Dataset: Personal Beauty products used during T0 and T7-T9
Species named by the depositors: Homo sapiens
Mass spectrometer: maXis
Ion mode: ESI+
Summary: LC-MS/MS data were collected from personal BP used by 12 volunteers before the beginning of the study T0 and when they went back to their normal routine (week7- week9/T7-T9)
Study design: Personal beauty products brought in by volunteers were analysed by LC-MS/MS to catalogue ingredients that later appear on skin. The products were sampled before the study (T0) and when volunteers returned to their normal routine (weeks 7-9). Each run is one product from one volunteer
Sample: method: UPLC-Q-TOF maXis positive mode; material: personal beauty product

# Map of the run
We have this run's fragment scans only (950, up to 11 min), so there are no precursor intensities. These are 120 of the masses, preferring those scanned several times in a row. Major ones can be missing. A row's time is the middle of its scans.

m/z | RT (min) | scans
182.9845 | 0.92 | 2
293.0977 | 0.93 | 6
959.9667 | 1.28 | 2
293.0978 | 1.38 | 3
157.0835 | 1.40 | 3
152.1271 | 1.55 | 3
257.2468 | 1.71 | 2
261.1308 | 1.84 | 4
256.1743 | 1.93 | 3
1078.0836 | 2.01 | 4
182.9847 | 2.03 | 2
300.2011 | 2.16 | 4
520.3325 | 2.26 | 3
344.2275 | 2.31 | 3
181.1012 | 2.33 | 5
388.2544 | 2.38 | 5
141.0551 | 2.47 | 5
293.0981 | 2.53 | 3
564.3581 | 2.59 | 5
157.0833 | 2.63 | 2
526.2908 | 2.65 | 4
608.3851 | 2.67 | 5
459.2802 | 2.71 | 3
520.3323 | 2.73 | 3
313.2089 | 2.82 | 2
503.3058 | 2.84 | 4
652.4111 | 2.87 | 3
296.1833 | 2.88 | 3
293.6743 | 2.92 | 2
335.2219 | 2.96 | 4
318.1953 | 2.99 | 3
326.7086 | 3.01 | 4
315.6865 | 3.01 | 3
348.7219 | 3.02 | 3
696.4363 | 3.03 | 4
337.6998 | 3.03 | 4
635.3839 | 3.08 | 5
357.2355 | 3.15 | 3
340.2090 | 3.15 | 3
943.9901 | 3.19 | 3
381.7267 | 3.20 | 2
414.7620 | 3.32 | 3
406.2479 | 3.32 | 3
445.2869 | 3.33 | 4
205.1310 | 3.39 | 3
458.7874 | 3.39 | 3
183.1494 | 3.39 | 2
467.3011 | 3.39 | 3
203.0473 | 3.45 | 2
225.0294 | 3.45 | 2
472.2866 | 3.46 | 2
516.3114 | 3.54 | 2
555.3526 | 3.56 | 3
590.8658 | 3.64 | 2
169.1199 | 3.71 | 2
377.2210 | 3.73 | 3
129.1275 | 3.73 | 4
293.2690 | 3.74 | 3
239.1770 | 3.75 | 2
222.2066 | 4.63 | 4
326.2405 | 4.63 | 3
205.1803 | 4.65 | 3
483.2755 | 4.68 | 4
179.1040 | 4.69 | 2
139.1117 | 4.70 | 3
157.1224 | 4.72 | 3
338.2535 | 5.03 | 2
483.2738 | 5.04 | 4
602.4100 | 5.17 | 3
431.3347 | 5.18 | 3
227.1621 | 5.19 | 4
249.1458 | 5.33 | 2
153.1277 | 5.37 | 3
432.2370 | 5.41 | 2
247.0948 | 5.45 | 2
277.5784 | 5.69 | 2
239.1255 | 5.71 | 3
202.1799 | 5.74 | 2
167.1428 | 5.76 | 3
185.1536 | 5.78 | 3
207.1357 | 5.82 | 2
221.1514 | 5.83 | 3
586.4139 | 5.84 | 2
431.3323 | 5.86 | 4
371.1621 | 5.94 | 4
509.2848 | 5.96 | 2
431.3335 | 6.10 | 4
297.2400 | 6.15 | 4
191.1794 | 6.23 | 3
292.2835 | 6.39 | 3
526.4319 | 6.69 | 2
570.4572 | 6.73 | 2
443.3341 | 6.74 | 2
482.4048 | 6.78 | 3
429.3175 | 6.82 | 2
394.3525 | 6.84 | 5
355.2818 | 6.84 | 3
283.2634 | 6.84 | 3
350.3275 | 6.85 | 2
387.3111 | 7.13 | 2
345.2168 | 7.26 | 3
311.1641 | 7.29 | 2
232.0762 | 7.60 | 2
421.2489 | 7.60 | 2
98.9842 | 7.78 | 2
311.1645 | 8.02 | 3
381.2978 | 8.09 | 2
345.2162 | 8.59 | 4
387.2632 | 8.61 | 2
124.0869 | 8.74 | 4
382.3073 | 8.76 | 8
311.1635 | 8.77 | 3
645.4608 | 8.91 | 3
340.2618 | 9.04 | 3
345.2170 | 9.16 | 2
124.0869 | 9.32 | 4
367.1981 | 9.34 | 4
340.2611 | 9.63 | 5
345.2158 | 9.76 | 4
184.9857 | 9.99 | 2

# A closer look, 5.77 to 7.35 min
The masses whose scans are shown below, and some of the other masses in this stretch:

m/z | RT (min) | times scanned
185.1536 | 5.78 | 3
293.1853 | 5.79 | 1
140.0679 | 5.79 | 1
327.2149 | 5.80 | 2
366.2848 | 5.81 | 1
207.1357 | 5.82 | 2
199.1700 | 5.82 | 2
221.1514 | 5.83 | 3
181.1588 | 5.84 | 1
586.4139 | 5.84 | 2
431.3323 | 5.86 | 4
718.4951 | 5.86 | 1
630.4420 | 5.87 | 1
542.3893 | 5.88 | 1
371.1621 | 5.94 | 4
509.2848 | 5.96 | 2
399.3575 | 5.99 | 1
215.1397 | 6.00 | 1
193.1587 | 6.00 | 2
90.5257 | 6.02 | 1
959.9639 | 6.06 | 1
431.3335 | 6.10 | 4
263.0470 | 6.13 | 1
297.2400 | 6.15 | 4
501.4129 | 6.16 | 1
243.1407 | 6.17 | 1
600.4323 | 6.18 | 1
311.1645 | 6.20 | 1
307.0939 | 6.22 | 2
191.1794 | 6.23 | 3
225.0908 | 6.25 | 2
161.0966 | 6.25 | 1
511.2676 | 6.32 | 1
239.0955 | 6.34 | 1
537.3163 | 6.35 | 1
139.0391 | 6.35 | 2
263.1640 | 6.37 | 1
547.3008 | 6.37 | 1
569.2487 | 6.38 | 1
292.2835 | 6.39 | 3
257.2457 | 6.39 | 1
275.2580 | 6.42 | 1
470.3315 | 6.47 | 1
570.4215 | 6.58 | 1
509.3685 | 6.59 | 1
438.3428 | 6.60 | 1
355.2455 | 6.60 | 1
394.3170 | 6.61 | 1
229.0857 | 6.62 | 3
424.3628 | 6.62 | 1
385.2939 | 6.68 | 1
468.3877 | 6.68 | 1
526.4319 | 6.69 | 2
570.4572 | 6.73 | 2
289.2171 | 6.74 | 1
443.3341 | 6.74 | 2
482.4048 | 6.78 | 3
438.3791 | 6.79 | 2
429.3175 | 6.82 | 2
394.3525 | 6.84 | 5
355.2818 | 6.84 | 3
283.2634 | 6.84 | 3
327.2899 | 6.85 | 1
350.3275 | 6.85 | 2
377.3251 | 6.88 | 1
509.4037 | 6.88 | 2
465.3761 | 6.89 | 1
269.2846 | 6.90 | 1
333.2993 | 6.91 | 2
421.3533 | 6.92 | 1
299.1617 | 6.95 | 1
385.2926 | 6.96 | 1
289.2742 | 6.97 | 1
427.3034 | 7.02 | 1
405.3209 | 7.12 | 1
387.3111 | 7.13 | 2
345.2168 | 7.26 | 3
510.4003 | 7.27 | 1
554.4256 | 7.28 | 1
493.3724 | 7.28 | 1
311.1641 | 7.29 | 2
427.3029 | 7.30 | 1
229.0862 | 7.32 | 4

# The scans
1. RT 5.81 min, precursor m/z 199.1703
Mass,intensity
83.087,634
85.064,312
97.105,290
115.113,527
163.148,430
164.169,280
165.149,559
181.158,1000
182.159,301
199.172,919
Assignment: Neutral losses: 2 H2O to 163.148. Fragments with one fitting formula: 115.113 C7H15O+, 83.087 C6H11+.

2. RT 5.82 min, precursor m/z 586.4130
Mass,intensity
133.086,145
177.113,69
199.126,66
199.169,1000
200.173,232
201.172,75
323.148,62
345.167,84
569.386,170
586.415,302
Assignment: Neutral losses: NH3 to 569.386.

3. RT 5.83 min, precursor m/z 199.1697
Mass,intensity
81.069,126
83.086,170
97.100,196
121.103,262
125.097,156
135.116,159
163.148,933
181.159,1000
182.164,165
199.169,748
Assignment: Ion formula C12H23O2+; adduct and structure open. (p = 1.00).
Fragment ions: 81.069 C6H9+; 83.086 C6H11+; 97.100 C7H13+; 125.097 C8H13O+ (C4H10O lost); 135.116 C10H15+; 163.148 C12H19+ (2 H2O lost); 181.159 C12H21O+ (H2O lost); 199.169 precursor

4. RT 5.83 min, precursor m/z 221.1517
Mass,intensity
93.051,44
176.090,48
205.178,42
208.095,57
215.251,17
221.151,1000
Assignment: Ion formula C12H22NaO2+; adduct and structure open. Another ion of the same compound would help confirm this.

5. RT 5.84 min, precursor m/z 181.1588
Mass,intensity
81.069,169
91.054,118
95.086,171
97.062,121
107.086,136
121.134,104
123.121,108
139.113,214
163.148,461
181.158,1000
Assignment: Ion formula C12H21O+; adduct and structure open.

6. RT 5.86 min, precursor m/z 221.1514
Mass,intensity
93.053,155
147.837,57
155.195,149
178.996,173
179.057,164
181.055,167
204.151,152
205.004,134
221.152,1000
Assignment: Ion formula C12H22NaO2+; adduct and structure open. Another ion of the same compound would help confirm this. Some main peaks are unassigned, so the spectrum may be mixed.

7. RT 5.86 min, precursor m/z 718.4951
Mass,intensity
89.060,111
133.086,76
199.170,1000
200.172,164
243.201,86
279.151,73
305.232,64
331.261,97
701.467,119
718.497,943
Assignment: Tentative composition C34H72NO14+. (p = 0.60).
Fragment ions: 89.060 C4H9O2+; 133.086 C6H13O3+; 199.170 C12H23O2+; 305.232 C16H33O5+; 331.261 C22H35O2+; 701.467 C34H69O14+ (NH3 lost); 718.497 precursor
Ranked candidates for C34H68O14 [M+NH4]+: CCCCCCCCCC(=O)OCCOCCOCCOCCOCCOCCOCCOCCOCCOCCOCCOCCO 19%; not listed 81%

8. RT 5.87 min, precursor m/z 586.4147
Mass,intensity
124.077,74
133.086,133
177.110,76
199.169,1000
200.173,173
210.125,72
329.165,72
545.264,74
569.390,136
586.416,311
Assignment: Neutral losses: NH3 to 569.390. Fragments with one fitting formula: 124.077 C7H10NO+.

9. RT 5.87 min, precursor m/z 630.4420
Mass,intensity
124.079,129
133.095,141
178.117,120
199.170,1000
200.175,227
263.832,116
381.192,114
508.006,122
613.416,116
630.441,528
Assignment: Neutral losses: NH3 to 613.416.

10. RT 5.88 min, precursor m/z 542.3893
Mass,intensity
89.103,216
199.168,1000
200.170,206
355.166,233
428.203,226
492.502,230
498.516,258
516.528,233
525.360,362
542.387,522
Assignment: Ion formula C26H56NO10+; adduct and structure open. A better scan would help confirm this. Some main peaks are unassigned, so the spectrum may be mixed.

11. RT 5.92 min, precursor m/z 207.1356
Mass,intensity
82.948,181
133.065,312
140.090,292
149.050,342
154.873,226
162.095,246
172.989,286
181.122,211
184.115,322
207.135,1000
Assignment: Tentative composition C11H20NaO2+. Another ion of the same compound would help confirm this. Some main peaks are unassigned, so the spectrum may be mixed.

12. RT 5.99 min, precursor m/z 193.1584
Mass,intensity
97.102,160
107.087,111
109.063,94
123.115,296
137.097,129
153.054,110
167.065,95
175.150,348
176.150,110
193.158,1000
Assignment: Ion formula C13H21O+; adduct and structure open.

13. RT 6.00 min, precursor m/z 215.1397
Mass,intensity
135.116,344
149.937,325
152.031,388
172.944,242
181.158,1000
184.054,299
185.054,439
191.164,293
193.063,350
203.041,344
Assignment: Tentative composition C13H20NaO+. Another ion of the same compound would help confirm this. Some main peaks are unassigned, so the spectrum may be mixed.

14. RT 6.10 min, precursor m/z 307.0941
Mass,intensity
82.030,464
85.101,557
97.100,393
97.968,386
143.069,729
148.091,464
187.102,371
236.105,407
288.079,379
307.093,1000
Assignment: Fragments with one fitting formula: 97.100 C7H13+, 85.101 C6H13+.

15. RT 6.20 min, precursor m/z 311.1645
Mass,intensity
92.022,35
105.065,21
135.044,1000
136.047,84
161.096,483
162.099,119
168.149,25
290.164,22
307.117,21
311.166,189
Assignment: Avobenzone, COc1ccc(C(=O)CC(=O)c2ccc(C(C)(C)C)cc2)cc1 or a close isomer (C20H22O3, [M+H]+). (p = 0.92). Likely class: Linear 1,3-diarylpropanoids.
Fragment ions: 135.044 C8H7O2+; 161.096 C11H13O+; 311.166 precursor
Ranked candidates for C20H22O3 [M+H]+: Avobenzone, COc1ccc(C(=O)CC(=O)c2ccc(C(C)(C)C)cc2)cc1 47%; not listed 53%

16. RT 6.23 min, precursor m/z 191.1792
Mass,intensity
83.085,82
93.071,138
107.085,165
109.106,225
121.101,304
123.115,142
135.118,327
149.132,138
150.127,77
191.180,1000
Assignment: Ion formula C14H23+; adduct and structure open. A better scan would help confirm this. (p = 0.97).
Fragment ions: 83.085 C6H11+; 93.071 C7H9+ (C7H14 lost); 107.085 C8H11+ (C6H12 lost); 121.101 C9H13+ (C5H10 lost); 135.118 C10H15+ (C4H8 lost); 149.132 C11H17+ (C3H6 lost); 191.180 precursor

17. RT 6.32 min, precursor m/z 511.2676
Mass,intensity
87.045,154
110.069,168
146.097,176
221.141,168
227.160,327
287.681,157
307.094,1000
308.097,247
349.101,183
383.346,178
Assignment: Fragments with one fitting formula: 146.097 C10H12N+, 87.045 C4H7O2+.

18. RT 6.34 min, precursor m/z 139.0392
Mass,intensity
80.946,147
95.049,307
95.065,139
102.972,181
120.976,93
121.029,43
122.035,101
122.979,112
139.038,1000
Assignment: Likely formula C7H6O3 ([M+H]+, ion C7H7O3+).

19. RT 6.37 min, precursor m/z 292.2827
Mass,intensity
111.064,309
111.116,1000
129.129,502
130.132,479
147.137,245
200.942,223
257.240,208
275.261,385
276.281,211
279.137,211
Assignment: Tentative composition C16H38NO3+. A better scan would help confirm this. Some main peaks are unassigned, so the spectrum may be mixed.

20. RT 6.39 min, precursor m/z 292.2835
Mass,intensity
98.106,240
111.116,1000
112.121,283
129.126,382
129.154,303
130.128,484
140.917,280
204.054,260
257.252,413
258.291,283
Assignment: Tentative composition C16H38NO3+. A better scan would help confirm this. Some main peaks are unassigned, so the spectrum may be mixed.

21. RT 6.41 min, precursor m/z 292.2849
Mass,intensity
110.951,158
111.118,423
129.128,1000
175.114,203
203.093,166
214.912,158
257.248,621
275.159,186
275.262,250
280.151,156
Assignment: Tentative composition C16H38NO3+.

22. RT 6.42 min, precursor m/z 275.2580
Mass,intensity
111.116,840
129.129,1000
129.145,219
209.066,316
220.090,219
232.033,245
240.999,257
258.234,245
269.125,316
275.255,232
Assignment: Tentative composition C16H35O3+. Another ion of the same compound would help confirm this.

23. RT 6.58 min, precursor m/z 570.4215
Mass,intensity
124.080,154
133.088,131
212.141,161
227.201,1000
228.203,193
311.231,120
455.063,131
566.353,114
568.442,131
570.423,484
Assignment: Tentative composition C28H60NO10+. (p = 0.63).
Fragment ions: 227.201 C14H27O2+; 570.423 precursor
Ranked candidates for C28H56O10 [M+NH4]+: CCCCCCCCCCCC(=O)OCCOCCOCCOCCOCCOCCOCCOCCO 44%; not listed 56%

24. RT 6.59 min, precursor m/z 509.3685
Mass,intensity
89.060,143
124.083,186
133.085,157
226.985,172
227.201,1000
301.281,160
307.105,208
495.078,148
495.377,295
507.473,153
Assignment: Tentative composition C26H53O9+. Some main peaks are unassigned, so the spectrum may be mixed.

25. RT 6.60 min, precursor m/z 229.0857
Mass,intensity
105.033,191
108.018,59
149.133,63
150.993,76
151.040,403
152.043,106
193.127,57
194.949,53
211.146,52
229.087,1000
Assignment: Likely formula C14H12O3 ([M+H]+, ion C14H13O3+).

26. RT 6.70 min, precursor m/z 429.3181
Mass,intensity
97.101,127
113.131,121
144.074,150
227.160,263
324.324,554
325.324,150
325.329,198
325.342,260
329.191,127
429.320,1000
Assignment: Tentative composition C22H46NaO6+. Another ion of the same compound would help confirm this.

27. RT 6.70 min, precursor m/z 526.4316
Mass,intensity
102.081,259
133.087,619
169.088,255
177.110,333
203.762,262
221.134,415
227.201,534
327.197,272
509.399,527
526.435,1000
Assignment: Tentative composition C27H60NO8+. The call may need more than this one scan.

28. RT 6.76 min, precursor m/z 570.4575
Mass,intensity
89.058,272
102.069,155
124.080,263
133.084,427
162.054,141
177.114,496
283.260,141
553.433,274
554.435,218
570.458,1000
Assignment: Tentative composition C29H64NO9+. The call may need more than this one scan.

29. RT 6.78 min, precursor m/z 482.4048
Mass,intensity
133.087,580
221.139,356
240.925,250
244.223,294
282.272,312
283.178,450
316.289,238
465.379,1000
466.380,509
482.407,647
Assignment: Ion formula C25H56NO7+; adduct and structure open. A better scan would help confirm this. Some main peaks are unassigned, so the spectrum may be mixed.

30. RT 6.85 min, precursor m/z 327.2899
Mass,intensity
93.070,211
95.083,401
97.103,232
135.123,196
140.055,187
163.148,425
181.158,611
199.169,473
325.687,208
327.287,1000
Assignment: Tentative composition C20H39O3+.

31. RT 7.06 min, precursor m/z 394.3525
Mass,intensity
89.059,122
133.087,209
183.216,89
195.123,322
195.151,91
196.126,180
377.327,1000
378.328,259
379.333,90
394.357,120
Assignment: Likely formula C21H44O5 ([M+NH4]+, ion C21H48NO5+). (p = 0.91).
Fragment ions: 195.123 C8H19O5+; 377.327 C21H45O5+ (NH3 lost)
Ranked candidates for C21H44O5 [M+NH4]+: 2-[2-[2-(2-tridecoxyethoxy)ethoxy]ethoxy]ethanol, CCCCCCCCCCCCCOCCOCCOCCOCCO 24%; 2-[2-[2-[2-(11-methyldodecoxy)ethoxy]ethoxy]ethoxy]ethanol, CC(C)CCCCCCCCCCOCCOCCOCCOCCO 10%; CCCCCCCCCC(C)CCOCCOCCOCCOCCO (in silico) 3%; not listed 63%

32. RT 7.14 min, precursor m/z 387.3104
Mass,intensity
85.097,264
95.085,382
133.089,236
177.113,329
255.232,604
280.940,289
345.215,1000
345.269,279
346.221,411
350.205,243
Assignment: Unknown.

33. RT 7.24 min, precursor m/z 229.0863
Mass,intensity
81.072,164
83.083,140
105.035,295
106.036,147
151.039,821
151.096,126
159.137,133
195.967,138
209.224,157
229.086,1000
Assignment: Likely formula C14H12O3 ([M+H]+, ion C14H13O3+).

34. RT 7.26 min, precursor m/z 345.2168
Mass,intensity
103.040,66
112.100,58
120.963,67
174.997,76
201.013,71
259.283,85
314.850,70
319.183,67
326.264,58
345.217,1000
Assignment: Tentative composition C16H35NaO4P+. Another ion of the same compound would help confirm this.

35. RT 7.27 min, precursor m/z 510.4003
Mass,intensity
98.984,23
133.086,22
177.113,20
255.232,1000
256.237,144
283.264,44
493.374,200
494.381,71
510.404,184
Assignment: Tentatively CCCCCCCCCCCCCC(=O)OCCOCCOCCOCCOCCOCCO or a related isomer (C26H52O8, [M+NH4]+). (p = 0.58). Likely class: Fatty Acyls.
Fragment ions: 255.232 C16H31O2+; 493.374 C26H53O8+ (NH3 lost); 510.404 precursor

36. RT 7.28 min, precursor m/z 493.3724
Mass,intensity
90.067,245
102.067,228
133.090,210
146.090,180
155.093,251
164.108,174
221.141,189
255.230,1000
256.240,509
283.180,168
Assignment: Appears at about the same time as scan 35, and together they fit one molecule, C26H52O8, as [M+NH4]+ there and [M+H]+ here. That would make the ion C26H53O8+.

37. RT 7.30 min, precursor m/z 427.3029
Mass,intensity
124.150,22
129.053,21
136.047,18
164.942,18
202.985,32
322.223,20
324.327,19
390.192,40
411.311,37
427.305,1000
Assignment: Ion formula C22H44NaO6+; adduct and structure open. Another ion of the same compound would help confirm this.

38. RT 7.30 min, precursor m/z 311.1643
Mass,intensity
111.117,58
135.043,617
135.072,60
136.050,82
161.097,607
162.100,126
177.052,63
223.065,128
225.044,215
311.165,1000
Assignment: [M+H]+ of C20H22O3; best candidate, uncertain: Avobenzone, COc1ccc(C(=O)CC(=O)c2ccc(C(C)(C)C)cc2)cc1. (p = 0.57). Likely class: Linear 1,3-diarylpropanoids.
Fragment ions: 111.117 C8H15+; 135.043 C8H7O2+; 161.097 C11H13O+; 311.165 precursor
Ranked candidates for C20H22O3 [M+H]+: Avobenzone, COc1ccc(C(=O)CC(=O)c2ccc(C(C)(C)C)cc2)cc1 57%; 1-(3-tert-butylphenyl)-3-(4-methoxyphenyl)propane-1,3-dione, COc1ccc(C(=O)CC(=O)c2cccc(C(C)(C)C)c2)cc1 12%; not listed 31%

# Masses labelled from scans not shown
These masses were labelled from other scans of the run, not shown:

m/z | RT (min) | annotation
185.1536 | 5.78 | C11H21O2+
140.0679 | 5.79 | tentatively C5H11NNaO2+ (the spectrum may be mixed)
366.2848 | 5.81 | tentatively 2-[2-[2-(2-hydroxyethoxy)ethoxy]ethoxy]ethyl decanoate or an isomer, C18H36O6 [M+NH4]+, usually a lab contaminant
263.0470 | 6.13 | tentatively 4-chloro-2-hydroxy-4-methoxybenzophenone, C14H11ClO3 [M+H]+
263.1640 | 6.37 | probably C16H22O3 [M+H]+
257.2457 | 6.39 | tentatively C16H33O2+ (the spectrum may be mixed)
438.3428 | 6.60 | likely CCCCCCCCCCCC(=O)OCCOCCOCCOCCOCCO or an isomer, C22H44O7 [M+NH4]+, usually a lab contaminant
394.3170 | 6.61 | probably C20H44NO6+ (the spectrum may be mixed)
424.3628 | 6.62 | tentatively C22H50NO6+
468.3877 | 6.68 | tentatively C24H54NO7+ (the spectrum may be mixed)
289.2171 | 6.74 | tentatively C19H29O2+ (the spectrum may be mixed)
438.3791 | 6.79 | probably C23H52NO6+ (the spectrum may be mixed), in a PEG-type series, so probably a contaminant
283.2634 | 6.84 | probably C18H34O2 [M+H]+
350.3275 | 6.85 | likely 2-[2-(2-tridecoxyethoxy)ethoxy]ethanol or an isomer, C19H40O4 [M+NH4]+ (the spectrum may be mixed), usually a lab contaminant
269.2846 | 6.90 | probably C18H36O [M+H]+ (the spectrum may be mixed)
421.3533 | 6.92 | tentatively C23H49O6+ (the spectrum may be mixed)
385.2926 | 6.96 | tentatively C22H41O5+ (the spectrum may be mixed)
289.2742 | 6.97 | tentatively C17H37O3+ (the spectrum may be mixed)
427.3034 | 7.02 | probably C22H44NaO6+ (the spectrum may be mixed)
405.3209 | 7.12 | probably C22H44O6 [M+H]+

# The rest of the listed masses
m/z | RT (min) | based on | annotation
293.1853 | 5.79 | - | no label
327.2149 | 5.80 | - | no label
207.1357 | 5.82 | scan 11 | tentatively C11H20NaO2+ (the spectrum may be mixed)
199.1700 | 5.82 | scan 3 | C12H23O2+
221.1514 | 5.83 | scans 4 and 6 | probably C12H22NaO2+
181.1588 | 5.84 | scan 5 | probably C12H21O+
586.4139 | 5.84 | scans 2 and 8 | no label
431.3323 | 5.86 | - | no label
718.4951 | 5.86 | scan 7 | tentatively C34H72NO14+
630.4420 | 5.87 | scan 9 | no label
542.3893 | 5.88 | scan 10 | probably C26H56NO10+ (the spectrum may be mixed)
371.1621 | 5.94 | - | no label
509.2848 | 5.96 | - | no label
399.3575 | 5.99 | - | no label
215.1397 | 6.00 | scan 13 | tentatively C13H20NaO+ (the spectrum may be mixed)
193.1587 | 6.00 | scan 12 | probably C13H21O+
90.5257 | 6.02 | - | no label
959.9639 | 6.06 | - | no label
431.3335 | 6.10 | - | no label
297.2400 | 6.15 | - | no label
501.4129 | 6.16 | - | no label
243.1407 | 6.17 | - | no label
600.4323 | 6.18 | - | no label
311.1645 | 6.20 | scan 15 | Avobenzone or an isomer, C20H22O3 [M+H]+
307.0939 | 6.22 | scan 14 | no label
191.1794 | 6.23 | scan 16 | probably C14H23+
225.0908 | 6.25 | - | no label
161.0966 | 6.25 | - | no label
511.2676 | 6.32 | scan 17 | no label
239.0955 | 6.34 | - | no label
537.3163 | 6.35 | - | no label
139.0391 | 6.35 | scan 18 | probably C7H6O3 [M+H]+
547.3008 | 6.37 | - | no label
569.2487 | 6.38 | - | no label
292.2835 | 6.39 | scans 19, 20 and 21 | tentatively C16H38NO3+ (the spectrum may be mixed)
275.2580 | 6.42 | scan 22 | tentatively C16H35O3+
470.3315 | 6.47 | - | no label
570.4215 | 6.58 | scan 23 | tentatively C28H60NO10+
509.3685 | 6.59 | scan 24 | tentatively C26H53O9+ (the spectrum may be mixed)
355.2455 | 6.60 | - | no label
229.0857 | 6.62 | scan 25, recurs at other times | probably C14H12O3 [M+H]+ (perhaps background, or a peak's tail)
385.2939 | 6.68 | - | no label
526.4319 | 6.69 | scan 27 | tentatively C27H60NO8+, in a PEG-type series, so probably a contaminant
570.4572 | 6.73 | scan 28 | tentatively C29H64NO9+, in a PEG-type series, so probably a contaminant
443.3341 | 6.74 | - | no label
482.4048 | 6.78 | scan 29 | probably C25H56NO7+ (the spectrum may be mixed), in a PEG-type series, so probably a contaminant
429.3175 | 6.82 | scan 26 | tentatively C22H46NaO6+
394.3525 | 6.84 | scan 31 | probably C21H44O5 [M+NH4]+, in a PEG-type series, so probably a contaminant
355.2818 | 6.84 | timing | probably [M+Na]+ of the molecule that gives 350.3275 (likely 2-[2-(2-tridecoxyethoxy)ethoxy]ethanol or an isomer), usually a lab contaminant
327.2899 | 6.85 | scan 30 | tentatively C20H39O3+
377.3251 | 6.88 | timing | probably [M+H]+ of the molecule that gives 394.3525 (C21H44O5), in a PEG-type series, so probably a contaminant
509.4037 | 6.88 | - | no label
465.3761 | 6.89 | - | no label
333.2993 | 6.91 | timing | probably [M+H]+ of the molecule that gives 350.3275 (likely 2-[2-(2-tridecoxyethoxy)ethoxy]ethanol or an isomer), usually a lab contaminant
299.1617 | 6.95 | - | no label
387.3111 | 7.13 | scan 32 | no label
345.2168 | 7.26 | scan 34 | tentatively C16H35NaO4P+
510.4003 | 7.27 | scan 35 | tentatively CCCCCCCCCCCCCC(=O)OCCOCCOCCOCCOCCOCCO or an isomer, C26H52O8 [M+NH4]+, usually a lab contaminant
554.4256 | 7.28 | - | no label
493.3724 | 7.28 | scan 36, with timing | probably [M+H]+ of the molecule that gives 510.4003 (tentatively CCCCCCCCCCCCCC(=O)OCCOCCOCCOCCOCCOCCO or an isomer), usually a lab contaminant
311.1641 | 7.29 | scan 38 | tentatively Avobenzone, C20H22O3 [M+H]+
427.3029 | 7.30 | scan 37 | probably C22H44NaO6+
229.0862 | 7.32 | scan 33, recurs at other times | probably C14H12O3 [M+H]+ (perhaps background, or a peak's tail)

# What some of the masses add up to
- At 6.84 min, 2 masses probably come from one molecule, C21H44O5, in a PEG-type series, so probably a contaminant: 394.3525 [M+NH4]+ and 377.3251 [M+H]+.
- At 6.85 min, 3 masses probably come from one molecule, likely 2-[2-(2-tridecoxyethoxy)ethoxy]ethanol or an isomer (C19H40O4), usually a lab contaminant: 350.3275 [M+NH4]+, 333.2993 [M+H]+ and 355.2818 [M+Na]+.
- At 7.27 min, 2 masses probably come from one molecule, tentatively CCCCCCCCCCCCCC(=O)OCCOCCOCCOCCOCCOCCO or an isomer (C26H52O8), usually a lab contaminant: 510.4003 [M+NH4]+ and 493.3724 [M+H]+.